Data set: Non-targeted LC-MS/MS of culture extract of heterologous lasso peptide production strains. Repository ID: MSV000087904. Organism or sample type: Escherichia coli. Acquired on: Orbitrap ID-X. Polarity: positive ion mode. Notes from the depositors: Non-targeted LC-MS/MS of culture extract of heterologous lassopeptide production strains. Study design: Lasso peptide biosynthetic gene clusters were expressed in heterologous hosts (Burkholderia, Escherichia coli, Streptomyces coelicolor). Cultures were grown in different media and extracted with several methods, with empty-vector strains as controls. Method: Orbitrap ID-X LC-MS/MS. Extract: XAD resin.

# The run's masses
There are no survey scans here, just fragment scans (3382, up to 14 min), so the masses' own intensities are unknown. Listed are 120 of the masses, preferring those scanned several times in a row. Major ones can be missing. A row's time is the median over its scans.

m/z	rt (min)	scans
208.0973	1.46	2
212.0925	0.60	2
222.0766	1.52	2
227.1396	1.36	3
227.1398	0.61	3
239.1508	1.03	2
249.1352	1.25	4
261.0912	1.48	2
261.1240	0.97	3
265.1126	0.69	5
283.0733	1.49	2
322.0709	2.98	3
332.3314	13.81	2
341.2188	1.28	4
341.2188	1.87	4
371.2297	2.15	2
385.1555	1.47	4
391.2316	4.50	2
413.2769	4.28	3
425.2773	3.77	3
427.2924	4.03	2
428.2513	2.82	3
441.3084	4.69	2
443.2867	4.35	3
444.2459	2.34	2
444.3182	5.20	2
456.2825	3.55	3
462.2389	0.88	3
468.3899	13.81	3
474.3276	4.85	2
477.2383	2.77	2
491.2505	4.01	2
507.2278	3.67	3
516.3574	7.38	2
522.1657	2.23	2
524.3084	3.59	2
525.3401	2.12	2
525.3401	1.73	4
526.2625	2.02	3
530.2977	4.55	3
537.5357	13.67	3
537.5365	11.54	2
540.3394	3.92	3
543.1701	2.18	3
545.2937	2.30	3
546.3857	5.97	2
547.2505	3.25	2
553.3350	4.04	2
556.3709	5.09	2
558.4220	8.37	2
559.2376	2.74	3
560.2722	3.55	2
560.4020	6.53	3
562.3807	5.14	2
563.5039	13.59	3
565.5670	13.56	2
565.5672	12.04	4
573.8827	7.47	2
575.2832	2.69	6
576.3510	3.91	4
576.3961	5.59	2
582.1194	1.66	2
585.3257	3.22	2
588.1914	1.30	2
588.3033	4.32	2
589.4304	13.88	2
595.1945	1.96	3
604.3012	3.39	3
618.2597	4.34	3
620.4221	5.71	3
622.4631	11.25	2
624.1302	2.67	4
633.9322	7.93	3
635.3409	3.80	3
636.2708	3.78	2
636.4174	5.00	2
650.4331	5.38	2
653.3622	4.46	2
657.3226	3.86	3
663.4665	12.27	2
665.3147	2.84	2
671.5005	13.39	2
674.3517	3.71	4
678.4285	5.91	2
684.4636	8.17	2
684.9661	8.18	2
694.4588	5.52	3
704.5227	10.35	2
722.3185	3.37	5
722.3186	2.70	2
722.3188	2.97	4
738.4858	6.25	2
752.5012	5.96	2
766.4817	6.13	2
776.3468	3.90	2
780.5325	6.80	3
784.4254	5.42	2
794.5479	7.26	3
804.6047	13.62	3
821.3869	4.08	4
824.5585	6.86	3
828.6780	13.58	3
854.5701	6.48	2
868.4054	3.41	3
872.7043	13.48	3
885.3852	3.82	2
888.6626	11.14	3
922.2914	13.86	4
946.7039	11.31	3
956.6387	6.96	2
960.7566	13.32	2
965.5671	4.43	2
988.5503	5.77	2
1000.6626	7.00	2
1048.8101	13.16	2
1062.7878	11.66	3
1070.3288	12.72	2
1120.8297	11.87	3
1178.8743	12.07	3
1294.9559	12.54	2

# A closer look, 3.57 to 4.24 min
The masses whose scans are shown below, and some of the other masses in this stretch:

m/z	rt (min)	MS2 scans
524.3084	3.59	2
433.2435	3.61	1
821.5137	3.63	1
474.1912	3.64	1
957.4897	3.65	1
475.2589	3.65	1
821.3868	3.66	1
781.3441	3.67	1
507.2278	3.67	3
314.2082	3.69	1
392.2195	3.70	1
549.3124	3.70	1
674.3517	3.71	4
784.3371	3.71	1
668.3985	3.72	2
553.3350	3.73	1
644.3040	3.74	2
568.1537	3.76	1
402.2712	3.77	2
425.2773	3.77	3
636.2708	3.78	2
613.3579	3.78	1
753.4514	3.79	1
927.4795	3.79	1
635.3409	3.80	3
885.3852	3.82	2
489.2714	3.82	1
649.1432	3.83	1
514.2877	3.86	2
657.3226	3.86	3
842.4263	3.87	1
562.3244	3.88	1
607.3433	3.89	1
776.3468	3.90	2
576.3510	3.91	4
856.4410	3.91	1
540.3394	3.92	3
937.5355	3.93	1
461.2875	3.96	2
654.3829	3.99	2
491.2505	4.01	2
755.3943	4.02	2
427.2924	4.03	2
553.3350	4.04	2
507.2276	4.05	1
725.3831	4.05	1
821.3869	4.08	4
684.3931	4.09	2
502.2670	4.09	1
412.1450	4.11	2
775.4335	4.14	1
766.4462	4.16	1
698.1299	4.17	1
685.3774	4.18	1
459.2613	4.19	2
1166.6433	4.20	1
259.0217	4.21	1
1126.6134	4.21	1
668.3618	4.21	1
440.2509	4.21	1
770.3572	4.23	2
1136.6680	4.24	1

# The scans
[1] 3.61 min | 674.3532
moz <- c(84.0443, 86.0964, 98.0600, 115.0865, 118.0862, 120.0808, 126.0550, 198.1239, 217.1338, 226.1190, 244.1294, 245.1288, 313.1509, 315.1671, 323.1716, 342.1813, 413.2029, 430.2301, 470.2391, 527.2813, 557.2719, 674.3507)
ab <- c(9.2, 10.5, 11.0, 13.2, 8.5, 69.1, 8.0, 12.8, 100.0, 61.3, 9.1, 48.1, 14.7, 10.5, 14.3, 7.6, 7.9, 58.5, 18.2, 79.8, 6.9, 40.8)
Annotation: [M+H]+ of C32H47N7O9; probably CC(C)C(NC(=O)C(CO)NC(=O)C(CCC(N)=O)NC(=O)C1CCCN1C(=O)C1CCCN1C(=O)C(N)Cc1ccccc1)C(=O)O or a near isomer. Likely class: Polypeptides.
Peaks: m/z 84.0443 C4H6NO+ | m/z 86.0964 C5H12N+ | m/z 98.0600 C5H8NO+ | m/z 115.0865 C5H11N2O+ | m/z 118.0862 C5H12NO2+ | m/z 120.0808 C8H10N+ | m/z 126.0550 C6H8NO2+ | m/z 198.1239 C9H16N3O2+ | m/z 217.1338 C13H17N2O+ | m/z 226.1190 C10H16N3O3+ | m/z 244.1294 C10H18N3O4+ | m/z 245.1288 C14H17N2O2+ | m/z 313.1509 C13H21N4O5+ | m/z 315.1671 C13H23N4O5+ | m/z 323.1716 C15H23N4O4+ | m/z 342.1813 C19H24N3O3+ | m/z 413.2029 C18H29N4O7+ | m/z 430.2301 C18H32N5O7+ | m/z 527.2813 C23H39N6O8+ | m/z 557.2719 C27H37N6O7+ | m/z 674.3507 C32H48N7O9+ (precursor)

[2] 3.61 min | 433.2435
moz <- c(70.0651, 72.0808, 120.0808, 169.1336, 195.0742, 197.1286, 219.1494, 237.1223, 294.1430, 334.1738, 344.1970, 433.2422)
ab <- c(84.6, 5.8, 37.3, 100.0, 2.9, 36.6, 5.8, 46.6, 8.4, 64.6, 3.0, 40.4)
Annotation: Likely formula C20H34N4O5 ([M+Na]+, ion C20H34N4NaO5+). This scan alone may not settle the call.
Peaks: m/z 70.0651 C4H8N+ | m/z 72.0808 C4H10N+ | m/z 120.0808 C8H10N+ | m/z 169.1336 C9H17N2O+ | m/z 197.1286 C10H17N2O2+ | m/z 219.1494 C13H19N2O+ | m/z 294.1430 C12H21N3NaO4+ | m/z 334.1738 C15H25N3NaO4+ | m/z 433.2422 C20H34N4NaO5+ (precursor)

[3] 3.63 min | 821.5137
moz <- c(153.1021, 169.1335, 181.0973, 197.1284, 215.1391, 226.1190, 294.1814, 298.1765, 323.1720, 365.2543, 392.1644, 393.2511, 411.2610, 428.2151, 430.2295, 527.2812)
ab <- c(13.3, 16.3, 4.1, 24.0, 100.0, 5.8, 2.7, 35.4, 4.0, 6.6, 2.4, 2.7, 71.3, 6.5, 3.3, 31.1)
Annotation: Appears at about the same time as scan 2, and the two masses fit one molecule, C20H34N4O5, as [M+Na]+ there and [2M+H]+ here. The ion is then C40H69N8O10+.
Peaks: m/z 153.1021 C8H13N2O+ | m/z 169.1335 C9H17N2O+ | m/z 181.0973 C9H13N2O2+ | m/z 197.1284 C10H17N2O2+ | m/z 215.1391 C10H19N2O3+ | m/z 226.1190 C10H16N3O3+ | m/z 428.2151 C18H30N5O7+ | m/z 527.2812 C23H39N6O8+

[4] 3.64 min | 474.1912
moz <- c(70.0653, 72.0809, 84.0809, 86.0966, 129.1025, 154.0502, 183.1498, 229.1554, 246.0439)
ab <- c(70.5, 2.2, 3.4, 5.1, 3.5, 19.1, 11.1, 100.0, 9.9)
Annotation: Ion formula probably C20H32N3O8S+.
Peaks: m/z 70.0653 C4H8N+ | m/z 86.0966 C5H12N+ | m/z 154.0502 C7H8NO3+ | m/z 183.1498 C10H19N2O+ | m/z 229.1554 C11H21N2O3+ | m/z 246.0439 C9H12NO5S+

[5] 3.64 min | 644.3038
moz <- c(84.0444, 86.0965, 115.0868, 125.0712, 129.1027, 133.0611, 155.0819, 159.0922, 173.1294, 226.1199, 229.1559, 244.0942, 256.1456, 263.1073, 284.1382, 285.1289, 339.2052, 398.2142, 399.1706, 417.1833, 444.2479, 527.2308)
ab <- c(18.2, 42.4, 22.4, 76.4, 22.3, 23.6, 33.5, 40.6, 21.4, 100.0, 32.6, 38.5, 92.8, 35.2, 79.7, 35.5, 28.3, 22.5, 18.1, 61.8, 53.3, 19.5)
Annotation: Likely formula C30H41N7O9 ([M+H]+, ion C30H42N7O9+). This scan alone may not settle the call.
Structure candidates for C30H41N7O9 [M+H]+, most likely first: CC(C)C(NC(=O)C(CCC(N)=O)NC(=O)C(CC(=O)O)NC(=O)C(Cc1c[nH]c2ccccc12)NC(=O)C1CCCN1)C(=O)O (in silico) 0.16 | none of these 0.84
Peaks: m/z 84.0444 C4H6NO+ | m/z 86.0965 C5H12N+ | m/z 115.0868 C5H11N2O+ | m/z 125.0712 C6H9N2O+ | m/z 129.1027 C6H13N2O+ | m/z 133.0611 C4H9N2O3+ | m/z 155.0819 C7H11N2O2+ | m/z 159.0922 C10H11N2+ | m/z 173.1294 C8H17N2O2+ | m/z 226.1199 C12H18O4+• | m/z 244.0942 C10H10N7O+ | m/z 263.1073 C18H15O2+ | m/z 285.1289 C9H21N2O8+ | m/z 417.1833 C28H23N3O+•

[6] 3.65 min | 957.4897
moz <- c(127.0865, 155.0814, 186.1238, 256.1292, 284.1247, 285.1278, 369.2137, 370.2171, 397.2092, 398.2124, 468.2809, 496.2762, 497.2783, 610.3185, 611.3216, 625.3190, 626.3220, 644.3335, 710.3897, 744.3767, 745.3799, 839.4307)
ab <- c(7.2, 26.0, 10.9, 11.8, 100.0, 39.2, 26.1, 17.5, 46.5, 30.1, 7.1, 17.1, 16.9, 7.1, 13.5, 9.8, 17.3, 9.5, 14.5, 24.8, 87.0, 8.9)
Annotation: Fragments with one fitting formula: 155.0814 C7H11N2O2+, 127.0865 C6H11N2O+.

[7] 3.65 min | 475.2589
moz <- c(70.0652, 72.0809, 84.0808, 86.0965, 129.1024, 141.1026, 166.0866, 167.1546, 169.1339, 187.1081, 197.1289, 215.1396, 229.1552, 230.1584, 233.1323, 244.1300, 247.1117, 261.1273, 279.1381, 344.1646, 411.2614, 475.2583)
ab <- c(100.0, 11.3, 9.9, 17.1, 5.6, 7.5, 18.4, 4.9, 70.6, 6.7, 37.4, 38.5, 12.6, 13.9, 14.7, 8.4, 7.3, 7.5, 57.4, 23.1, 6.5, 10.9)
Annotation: Fragments with one fitting formula: 169.1339 C9H17N2O+, 166.0866 C9H12NO2+, 141.1026 C7H13N2O+, 129.1024 C6H13N2O+, 86.0965 C5H12N+, 84.0808 C5H10N+, 72.0809 C4H10N+, 70.0652 C4H8N+. Commonly read as 86.0965 (leucine or isoleucine immonium), 70.0652 (proline immonium), though other structures fit.

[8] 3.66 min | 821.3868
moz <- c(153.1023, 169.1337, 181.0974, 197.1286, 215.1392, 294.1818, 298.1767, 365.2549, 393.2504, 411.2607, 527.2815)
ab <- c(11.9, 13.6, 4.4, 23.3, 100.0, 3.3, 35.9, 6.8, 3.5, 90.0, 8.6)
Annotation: Fragments with one fitting formula: 169.1337 C9H17N2O+, 153.1023 C8H13N2O+.

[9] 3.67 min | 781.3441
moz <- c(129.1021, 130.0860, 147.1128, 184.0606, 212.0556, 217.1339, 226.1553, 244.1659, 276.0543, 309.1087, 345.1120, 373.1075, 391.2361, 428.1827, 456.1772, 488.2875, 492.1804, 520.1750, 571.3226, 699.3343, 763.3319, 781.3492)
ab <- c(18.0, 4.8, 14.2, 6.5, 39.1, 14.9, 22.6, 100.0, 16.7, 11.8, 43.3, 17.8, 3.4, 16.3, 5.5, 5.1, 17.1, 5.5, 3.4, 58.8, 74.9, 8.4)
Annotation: Mass differences fit H2O to 763.3319. Fragments with one fitting formula: 147.1128 C6H15N2O2+, 129.1021 C6H13N2O+.

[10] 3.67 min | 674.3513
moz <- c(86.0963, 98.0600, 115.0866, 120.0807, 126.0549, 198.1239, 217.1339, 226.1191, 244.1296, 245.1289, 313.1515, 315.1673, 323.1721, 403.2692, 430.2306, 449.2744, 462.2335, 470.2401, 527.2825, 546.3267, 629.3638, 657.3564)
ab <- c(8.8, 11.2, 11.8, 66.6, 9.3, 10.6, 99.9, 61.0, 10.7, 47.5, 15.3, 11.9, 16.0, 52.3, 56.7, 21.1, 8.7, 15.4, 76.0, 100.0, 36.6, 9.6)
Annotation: Ion formula C32H48N7O9+; adduct and structure open.
Peaks: m/z 86.0963 C5H12N+ | m/z 98.0600 C5H8NO+ | m/z 115.0866 C5H11N2O+ | m/z 120.0807 C8H10N+ | m/z 126.0549 C6H8NO2+ | m/z 198.1239 C9H16N3O2+ | m/z 217.1339 C13H17N2O+ | m/z 226.1191 C10H16N3O3+ | m/z 245.1289 C14H17N2O2+ | m/z 313.1515 C13H21N4O5+ | m/z 315.1673 C13H23N4O5+ | m/z 323.1721 C15H23N4O4+ | m/z 430.2306 C18H32N5O7+ | m/z 462.2335 C22H32N5O6+ | m/z 527.2825 C23H39N6O8+

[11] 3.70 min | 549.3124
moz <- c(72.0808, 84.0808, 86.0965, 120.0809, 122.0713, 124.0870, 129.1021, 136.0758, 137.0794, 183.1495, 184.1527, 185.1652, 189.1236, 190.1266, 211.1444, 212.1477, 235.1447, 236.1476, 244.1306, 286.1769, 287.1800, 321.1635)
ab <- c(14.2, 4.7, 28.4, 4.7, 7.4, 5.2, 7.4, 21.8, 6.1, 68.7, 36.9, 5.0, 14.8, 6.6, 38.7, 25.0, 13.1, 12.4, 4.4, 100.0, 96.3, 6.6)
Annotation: Likely formula C27H41N5O7 ([M+H]+, ion C27H42N5O7+). What was isolated is the M+1 isotope of that ion.

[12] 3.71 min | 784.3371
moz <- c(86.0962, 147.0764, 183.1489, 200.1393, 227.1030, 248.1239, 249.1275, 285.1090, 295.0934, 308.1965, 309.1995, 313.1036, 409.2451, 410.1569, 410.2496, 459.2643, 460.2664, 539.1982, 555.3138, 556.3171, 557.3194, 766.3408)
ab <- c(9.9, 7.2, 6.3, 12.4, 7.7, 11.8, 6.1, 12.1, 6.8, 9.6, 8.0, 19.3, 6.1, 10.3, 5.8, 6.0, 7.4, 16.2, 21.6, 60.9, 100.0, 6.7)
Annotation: Fragments with one fitting formula: 147.0764 C5H11N2O3+, 86.0962 C5H12N+.

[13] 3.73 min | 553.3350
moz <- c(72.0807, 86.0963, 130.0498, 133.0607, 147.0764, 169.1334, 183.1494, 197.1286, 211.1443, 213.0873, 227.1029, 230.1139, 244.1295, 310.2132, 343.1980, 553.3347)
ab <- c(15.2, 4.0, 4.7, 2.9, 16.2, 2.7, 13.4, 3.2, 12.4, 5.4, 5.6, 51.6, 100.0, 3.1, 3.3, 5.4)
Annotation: [M+H]+ of C26H44N6O7; a weak lead is CC(C)CC(N)C(=O)N1CCCC1C(=O)NC(C(=O)N1CCCC1C(=O)NC(CCC(N)=O)C(=O)O)C(C)C or something close to it.
Peaks: m/z 72.0807 C4H10N+ | m/z 130.0498 C5H8NO3+ | m/z 147.0764 C5H11N2O3+ | m/z 183.1494 C10H19N2O+ | m/z 211.1443 C11H19N2O2+ | m/z 213.0873 C9H13N2O4+ | m/z 227.1029 C10H15N2O4+ | m/z 230.1139 C9H16N3O4+ | m/z 244.1295 C10H18N3O4+ | m/z 553.3347 C26H45N6O7+ (precursor)

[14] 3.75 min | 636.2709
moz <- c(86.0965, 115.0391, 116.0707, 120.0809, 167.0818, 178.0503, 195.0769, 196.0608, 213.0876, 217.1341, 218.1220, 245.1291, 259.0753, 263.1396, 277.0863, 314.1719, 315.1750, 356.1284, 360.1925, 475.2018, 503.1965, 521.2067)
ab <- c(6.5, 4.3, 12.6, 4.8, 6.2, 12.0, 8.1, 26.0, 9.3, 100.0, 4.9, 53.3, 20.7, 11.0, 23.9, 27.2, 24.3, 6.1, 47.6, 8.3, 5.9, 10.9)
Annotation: Likely formula C29H41N5O9S ([M+H]+, ion C29H42N5O9S+).
Peaks: m/z 86.0965 C5H12N+ | m/z 115.0391 C5H7O3+ | m/z 116.0707 C5H10NO2+ | m/z 120.0809 C8H10N+ | m/z 167.0818 C8H11N2O2+ | m/z 178.0503 C9H8NO3+ | m/z 195.0769 C9H11N2O3+ | m/z 213.0876 C9H13N2O4+ | m/z 217.1341 C13H17N2O+ | m/z 245.1291 C14H17N2O2+ | m/z 263.1396 C14H19N2O3+ | m/z 314.1719 C14H24N3O5+ | m/z 356.1284 C15H22N3O5S+ | m/z 503.1965 C24H31N4O6S+ | m/z 521.2067 C24H33N4O7S+

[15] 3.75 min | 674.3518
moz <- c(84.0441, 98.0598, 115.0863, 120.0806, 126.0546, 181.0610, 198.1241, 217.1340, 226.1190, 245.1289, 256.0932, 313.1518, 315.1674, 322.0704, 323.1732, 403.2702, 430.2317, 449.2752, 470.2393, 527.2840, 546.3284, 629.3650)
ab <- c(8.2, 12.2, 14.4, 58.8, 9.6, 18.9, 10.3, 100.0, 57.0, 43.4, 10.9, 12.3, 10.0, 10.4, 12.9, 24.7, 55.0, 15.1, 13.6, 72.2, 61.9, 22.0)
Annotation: [M+H]+ of C32H47N7O9; probably CC(C)C(NC(=O)C(CO)NC(=O)C(CCC(N)=O)NC(=O)C1CCCN1C(=O)C1CCCN1C(=O)C(N)Cc1ccccc1)C(=O)O or a near isomer.
Peaks: m/z 84.0441 C4H6NO+ | m/z 98.0598 C5H8NO+ | m/z 115.0863 C5H11N2O+ | m/z 120.0806 C8H10N+ | m/z 126.0546 C6H8NO2+ | m/z 181.0610 C8H9N2O3+ | m/z 198.1241 C9H16N3O2+ | m/z 217.1340 C13H17N2O+ | m/z 226.1190 C10H16N3O3+ | m/z 245.1289 C14H17N2O2+ | m/z 315.1674 C13H23N4O5+ | m/z 322.0704 C18H12NO5+ | m/z 546.3284 C28H44N5O6+

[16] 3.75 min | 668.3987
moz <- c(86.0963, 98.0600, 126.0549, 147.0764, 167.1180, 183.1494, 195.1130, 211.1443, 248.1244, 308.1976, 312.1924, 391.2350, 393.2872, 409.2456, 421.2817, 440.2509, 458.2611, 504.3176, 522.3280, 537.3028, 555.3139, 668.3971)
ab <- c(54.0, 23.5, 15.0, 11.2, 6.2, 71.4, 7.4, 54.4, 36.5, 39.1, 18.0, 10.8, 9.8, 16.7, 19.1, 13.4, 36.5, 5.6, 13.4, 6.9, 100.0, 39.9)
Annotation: [M+H]+ of C31H53N7O9; a weak lead is CCC(C)C(N)C(=O)N1CCCC1C(=O)N1CCCC1C(=O)NC(CC(C)C)C(=O)NC(C(=O)NC(CCC(N)=O)C(=O)O)C(C)O or something close to it. Likely class: Polypeptides.
Structure candidates for C31H53N7O9 [M+H]+, most likely first: CCC(C)C(N)C(=O)N1CCCC1C(=O)N1CCCC1C(=O)NC(CC(C)C)C(=O)NC(C(=O)NC(CCC(N)=O)C(=O)O)C(C)O 0.24 | none of these 0.76
Peaks: m/z 86.0963 C5H12N+ | m/z 98.0600 C5H8NO+ | m/z 126.0549 C6H8NO2+ | m/z 147.0764 C5H11N2O3+ | m/z 167.1180 C9H15N2O+ | m/z 183.1494 C10H19N2O+ | m/z 195.1130 C10H15N2O2+ | m/z 211.1443 C11H19N2O2+ | m/z 308.1976 C16H26N3O3+ | m/z 391.2350 C20H31N4O4+ | m/z 393.2872 C21H37N4O3+ | m/z 409.2456 C20H33N4O5+ | m/z 421.2817 C22H37N4O4+ | m/z 440.2509 C20H34N5O6+ | m/z 458.2611 C20H36N5O7+ | m/z 522.3280 C26H44N5O6+ | m/z 537.3028 C25H41N6O7+ | m/z 555.3139 C25H43N6O8+ | m/z 668.3971 C31H54N7O9+ (precursor)

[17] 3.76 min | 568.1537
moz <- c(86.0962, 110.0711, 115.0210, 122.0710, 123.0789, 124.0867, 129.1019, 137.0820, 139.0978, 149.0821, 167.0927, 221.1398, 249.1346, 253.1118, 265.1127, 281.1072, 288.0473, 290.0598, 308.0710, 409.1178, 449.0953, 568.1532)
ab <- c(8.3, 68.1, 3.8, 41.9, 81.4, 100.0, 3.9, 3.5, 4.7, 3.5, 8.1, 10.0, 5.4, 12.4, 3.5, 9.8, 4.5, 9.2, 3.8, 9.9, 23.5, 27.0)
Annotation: Fragments with one fitting formula: 167.0927 C7H11N4O+, 124.0867 C6H10N3+, 122.0710 C6H8N3+, 110.0711 C5H8N3+, 86.0962 C5H12N+. Commonly read as 110.0711 (histidine immonium), though other structures fit.

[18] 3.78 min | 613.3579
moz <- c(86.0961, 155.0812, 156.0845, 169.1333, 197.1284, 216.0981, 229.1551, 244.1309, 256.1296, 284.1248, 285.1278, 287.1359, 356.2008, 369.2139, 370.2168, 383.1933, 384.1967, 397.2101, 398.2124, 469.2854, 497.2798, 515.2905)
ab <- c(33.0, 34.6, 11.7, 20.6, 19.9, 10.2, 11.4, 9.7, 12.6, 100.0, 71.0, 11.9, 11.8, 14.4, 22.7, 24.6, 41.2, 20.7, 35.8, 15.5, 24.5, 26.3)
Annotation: Likely formula C28H48N6O9 ([M+H]+, ion C28H49N6O9+). This scan alone may not settle the call.
Peaks: m/z 86.0961 C5H12N+ | m/z 155.0812 C7H11N2O2+ | m/z 169.1333 C9H17N2O+ | m/z 197.1284 C10H17N2O2+ | m/z 216.0981 C8H14N3O4+ | m/z 229.1551 C11H21N2O3+ | m/z 256.1296 C11H18N3O4+ | m/z 284.1248 C12H18N3O5+ | m/z 285.1278 C21H17O+ | m/z 287.1359 C11H19N4O5+ | m/z 369.2139 C17H29N4O5+ | m/z 383.1933 C17H27N4O6+ | m/z 384.1967 C14H30N3O9+ | m/z 397.2101 C20H31NO7+• | m/z 398.2124 C15H32N3O9+ | m/z 469.2854 C19H41N4O9+

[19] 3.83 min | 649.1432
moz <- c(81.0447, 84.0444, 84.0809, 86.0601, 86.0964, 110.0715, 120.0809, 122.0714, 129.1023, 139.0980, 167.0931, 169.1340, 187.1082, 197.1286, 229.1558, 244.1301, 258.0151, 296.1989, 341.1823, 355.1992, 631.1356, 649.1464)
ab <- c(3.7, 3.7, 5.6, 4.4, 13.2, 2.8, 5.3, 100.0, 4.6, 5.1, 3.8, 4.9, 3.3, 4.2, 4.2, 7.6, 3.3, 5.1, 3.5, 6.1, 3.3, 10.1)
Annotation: Fragments with one fitting formula: 139.0980 C6H11N4+, 122.0714 C6H8N3+, 120.0809 C8H10N+, 86.0964 C5H12N+, 84.0809 C5H10N+.

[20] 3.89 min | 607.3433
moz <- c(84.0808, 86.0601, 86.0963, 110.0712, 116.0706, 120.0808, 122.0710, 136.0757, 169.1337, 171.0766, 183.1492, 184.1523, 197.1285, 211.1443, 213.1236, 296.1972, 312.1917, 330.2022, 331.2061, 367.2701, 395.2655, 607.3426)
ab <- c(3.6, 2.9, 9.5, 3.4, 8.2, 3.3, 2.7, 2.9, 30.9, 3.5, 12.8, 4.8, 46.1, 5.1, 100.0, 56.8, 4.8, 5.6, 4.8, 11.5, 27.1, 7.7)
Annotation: Likely formula C27H48N6O8 ([M+Na]+, ion C27H48N6NaO8+). This scan alone may not settle the call.
Structure candidates for C27H48N6O8 [M+Na]+, most likely first: dehydroxynocardamine, O=C1CCC(O)=NCCCCCN=C(O)CCC(O)=NCCCCCN(O)C(=O)CCC(O)=NCCCCCN1O 0.26 | none of these 0.74
Peaks: m/z 86.0963 C5H12N+ | m/z 116.0706 C5H10NO2+ | m/z 169.1337 C9H17N2O+ | m/z 183.1492 C10H19N2O+ | m/z 197.1285 C10H17N2O2+ | m/z 211.1443 C11H19N2O2+ | m/z 213.1236 C10H17N2O3+ | m/z 312.1917 C15H26N3O4+ | m/z 330.2022 C15H28N3O5+ | m/z 607.3426 C27H48N6NaO8+ (precursor)

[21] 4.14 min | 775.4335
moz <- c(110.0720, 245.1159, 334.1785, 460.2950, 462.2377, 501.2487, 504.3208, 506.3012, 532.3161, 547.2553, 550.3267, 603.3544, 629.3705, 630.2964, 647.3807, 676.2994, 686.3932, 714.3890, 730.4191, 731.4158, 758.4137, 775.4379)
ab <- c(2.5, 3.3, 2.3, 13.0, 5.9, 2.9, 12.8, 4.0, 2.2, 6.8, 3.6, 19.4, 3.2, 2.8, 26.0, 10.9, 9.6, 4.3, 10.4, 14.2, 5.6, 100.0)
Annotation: No confident match or formula.

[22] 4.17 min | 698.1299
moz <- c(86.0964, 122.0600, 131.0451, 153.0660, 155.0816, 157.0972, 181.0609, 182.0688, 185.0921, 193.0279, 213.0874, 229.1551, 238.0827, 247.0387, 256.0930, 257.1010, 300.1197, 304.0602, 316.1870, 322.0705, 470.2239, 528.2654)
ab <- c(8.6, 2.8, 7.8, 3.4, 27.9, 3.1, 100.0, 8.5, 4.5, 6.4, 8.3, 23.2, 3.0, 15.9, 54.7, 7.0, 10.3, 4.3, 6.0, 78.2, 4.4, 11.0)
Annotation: Ranked ion formulas (unconfirmed): C20H33N3O22P+, score 0.09. Fragments with one fitting formula: 155.0816 C7H11N2O2+, 86.0964 C5H12N+.

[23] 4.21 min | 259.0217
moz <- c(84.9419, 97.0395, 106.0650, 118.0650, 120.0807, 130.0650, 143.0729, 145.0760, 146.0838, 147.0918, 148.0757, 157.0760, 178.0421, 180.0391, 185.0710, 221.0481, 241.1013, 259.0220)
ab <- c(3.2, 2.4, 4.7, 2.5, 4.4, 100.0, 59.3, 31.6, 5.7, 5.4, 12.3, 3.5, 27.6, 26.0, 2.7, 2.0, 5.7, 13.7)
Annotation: Not annotated.

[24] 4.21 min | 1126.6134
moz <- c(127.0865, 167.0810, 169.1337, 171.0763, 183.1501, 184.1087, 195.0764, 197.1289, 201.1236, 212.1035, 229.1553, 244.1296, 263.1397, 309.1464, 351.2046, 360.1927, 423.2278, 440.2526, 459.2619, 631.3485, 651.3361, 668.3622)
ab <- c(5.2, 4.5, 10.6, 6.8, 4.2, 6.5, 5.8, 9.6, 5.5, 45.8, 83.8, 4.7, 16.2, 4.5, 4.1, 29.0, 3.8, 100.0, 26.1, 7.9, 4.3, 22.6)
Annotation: Fragments with one fitting formula: 171.0763 C7H11N2O3+, 169.1337 C9H17N2O+, 127.0865 C6H11N2O+.

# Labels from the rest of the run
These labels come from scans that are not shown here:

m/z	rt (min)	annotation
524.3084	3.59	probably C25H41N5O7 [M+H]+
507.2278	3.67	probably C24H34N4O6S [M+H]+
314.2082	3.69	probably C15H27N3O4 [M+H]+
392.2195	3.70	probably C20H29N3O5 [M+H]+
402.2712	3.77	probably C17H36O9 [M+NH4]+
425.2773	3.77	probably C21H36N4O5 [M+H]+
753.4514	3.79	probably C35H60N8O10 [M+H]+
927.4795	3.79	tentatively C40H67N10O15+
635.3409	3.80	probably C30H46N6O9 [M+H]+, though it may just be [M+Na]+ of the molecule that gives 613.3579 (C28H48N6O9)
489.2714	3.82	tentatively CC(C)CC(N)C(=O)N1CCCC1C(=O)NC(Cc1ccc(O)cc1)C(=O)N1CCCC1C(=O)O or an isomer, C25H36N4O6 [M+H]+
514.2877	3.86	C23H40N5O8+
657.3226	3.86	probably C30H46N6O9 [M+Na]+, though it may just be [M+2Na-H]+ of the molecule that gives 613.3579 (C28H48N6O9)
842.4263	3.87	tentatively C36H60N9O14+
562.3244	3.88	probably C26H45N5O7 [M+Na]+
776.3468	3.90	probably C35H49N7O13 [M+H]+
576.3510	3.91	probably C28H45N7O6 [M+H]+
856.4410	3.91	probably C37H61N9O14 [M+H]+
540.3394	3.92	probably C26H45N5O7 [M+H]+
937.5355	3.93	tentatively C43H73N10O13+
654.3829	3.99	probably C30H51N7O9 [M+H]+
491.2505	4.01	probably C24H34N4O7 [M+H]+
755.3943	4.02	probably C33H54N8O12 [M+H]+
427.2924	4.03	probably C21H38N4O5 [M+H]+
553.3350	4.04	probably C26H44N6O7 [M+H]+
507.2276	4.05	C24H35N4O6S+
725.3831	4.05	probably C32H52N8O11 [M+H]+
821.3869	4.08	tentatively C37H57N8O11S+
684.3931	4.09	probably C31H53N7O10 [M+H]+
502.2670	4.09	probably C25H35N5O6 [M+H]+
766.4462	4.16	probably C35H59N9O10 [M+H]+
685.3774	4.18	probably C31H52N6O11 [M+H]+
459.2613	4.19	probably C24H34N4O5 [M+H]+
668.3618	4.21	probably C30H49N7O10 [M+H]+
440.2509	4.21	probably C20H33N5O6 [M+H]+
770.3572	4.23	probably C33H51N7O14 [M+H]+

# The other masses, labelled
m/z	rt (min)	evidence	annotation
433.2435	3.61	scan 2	probably C20H34N4O5 [M+Na]+
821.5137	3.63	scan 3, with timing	probably [2M+H]+ of the molecule that gives 433.2435 (C20H34N4O5)
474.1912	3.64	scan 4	tentatively C20H32N3O8S+
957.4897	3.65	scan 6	not assigned
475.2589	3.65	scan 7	not assigned
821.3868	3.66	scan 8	not assigned
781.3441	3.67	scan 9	not assigned
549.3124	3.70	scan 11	perhaps an isotope peak of C27H42N5O7+
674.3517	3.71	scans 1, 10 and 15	likely CC(C)C(NC(=O)C(CO)NC(=O)C(CCC(N)=O)NC(=O)C1CCCN1C(=O)C1CCCN1C(=O)C(N)Cc1ccccc1)C(=O)O or an isomer, C32H47N7O9 [M+H]+
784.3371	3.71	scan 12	not assigned
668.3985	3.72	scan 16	tentatively CCC(C)C(N)C(=O)N1CCCC1C(=O)N1CCCC1C(=O)NC(CC(C)C)C(=O)NC(C(=O)NC(CCC(N)=O)C(=O)O)C(C)O or an isomer, C31H53N7O9 [M+H]+
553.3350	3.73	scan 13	tentatively CC(C)CC(N)C(=O)N1CCCC1C(=O)NC(C(=O)N1CCCC1C(=O)NC(CCC(N)=O)C(=O)O)C(C)C or an isomer, C26H44N6O7 [M+H]+
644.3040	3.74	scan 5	probably C30H41N7O9 [M+H]+
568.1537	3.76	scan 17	not assigned
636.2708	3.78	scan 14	probably C29H41N5O9S [M+H]+
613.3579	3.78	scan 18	probably C28H48N6O9 [M+H]+
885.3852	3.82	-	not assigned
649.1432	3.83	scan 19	not assigned
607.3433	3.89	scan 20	probably C27H48N6O8 [M+Na]+
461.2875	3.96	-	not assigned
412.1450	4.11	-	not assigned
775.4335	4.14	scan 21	not assigned
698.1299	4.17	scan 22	not assigned
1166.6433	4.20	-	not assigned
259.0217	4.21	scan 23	not assigned
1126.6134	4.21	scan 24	not assigned
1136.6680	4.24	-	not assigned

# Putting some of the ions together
- At 3.61 min, 2 masses probably come from one molecule, C20H34N4O5: 433.2435 [M+Na]+ and 821.5137 [2M+H]+.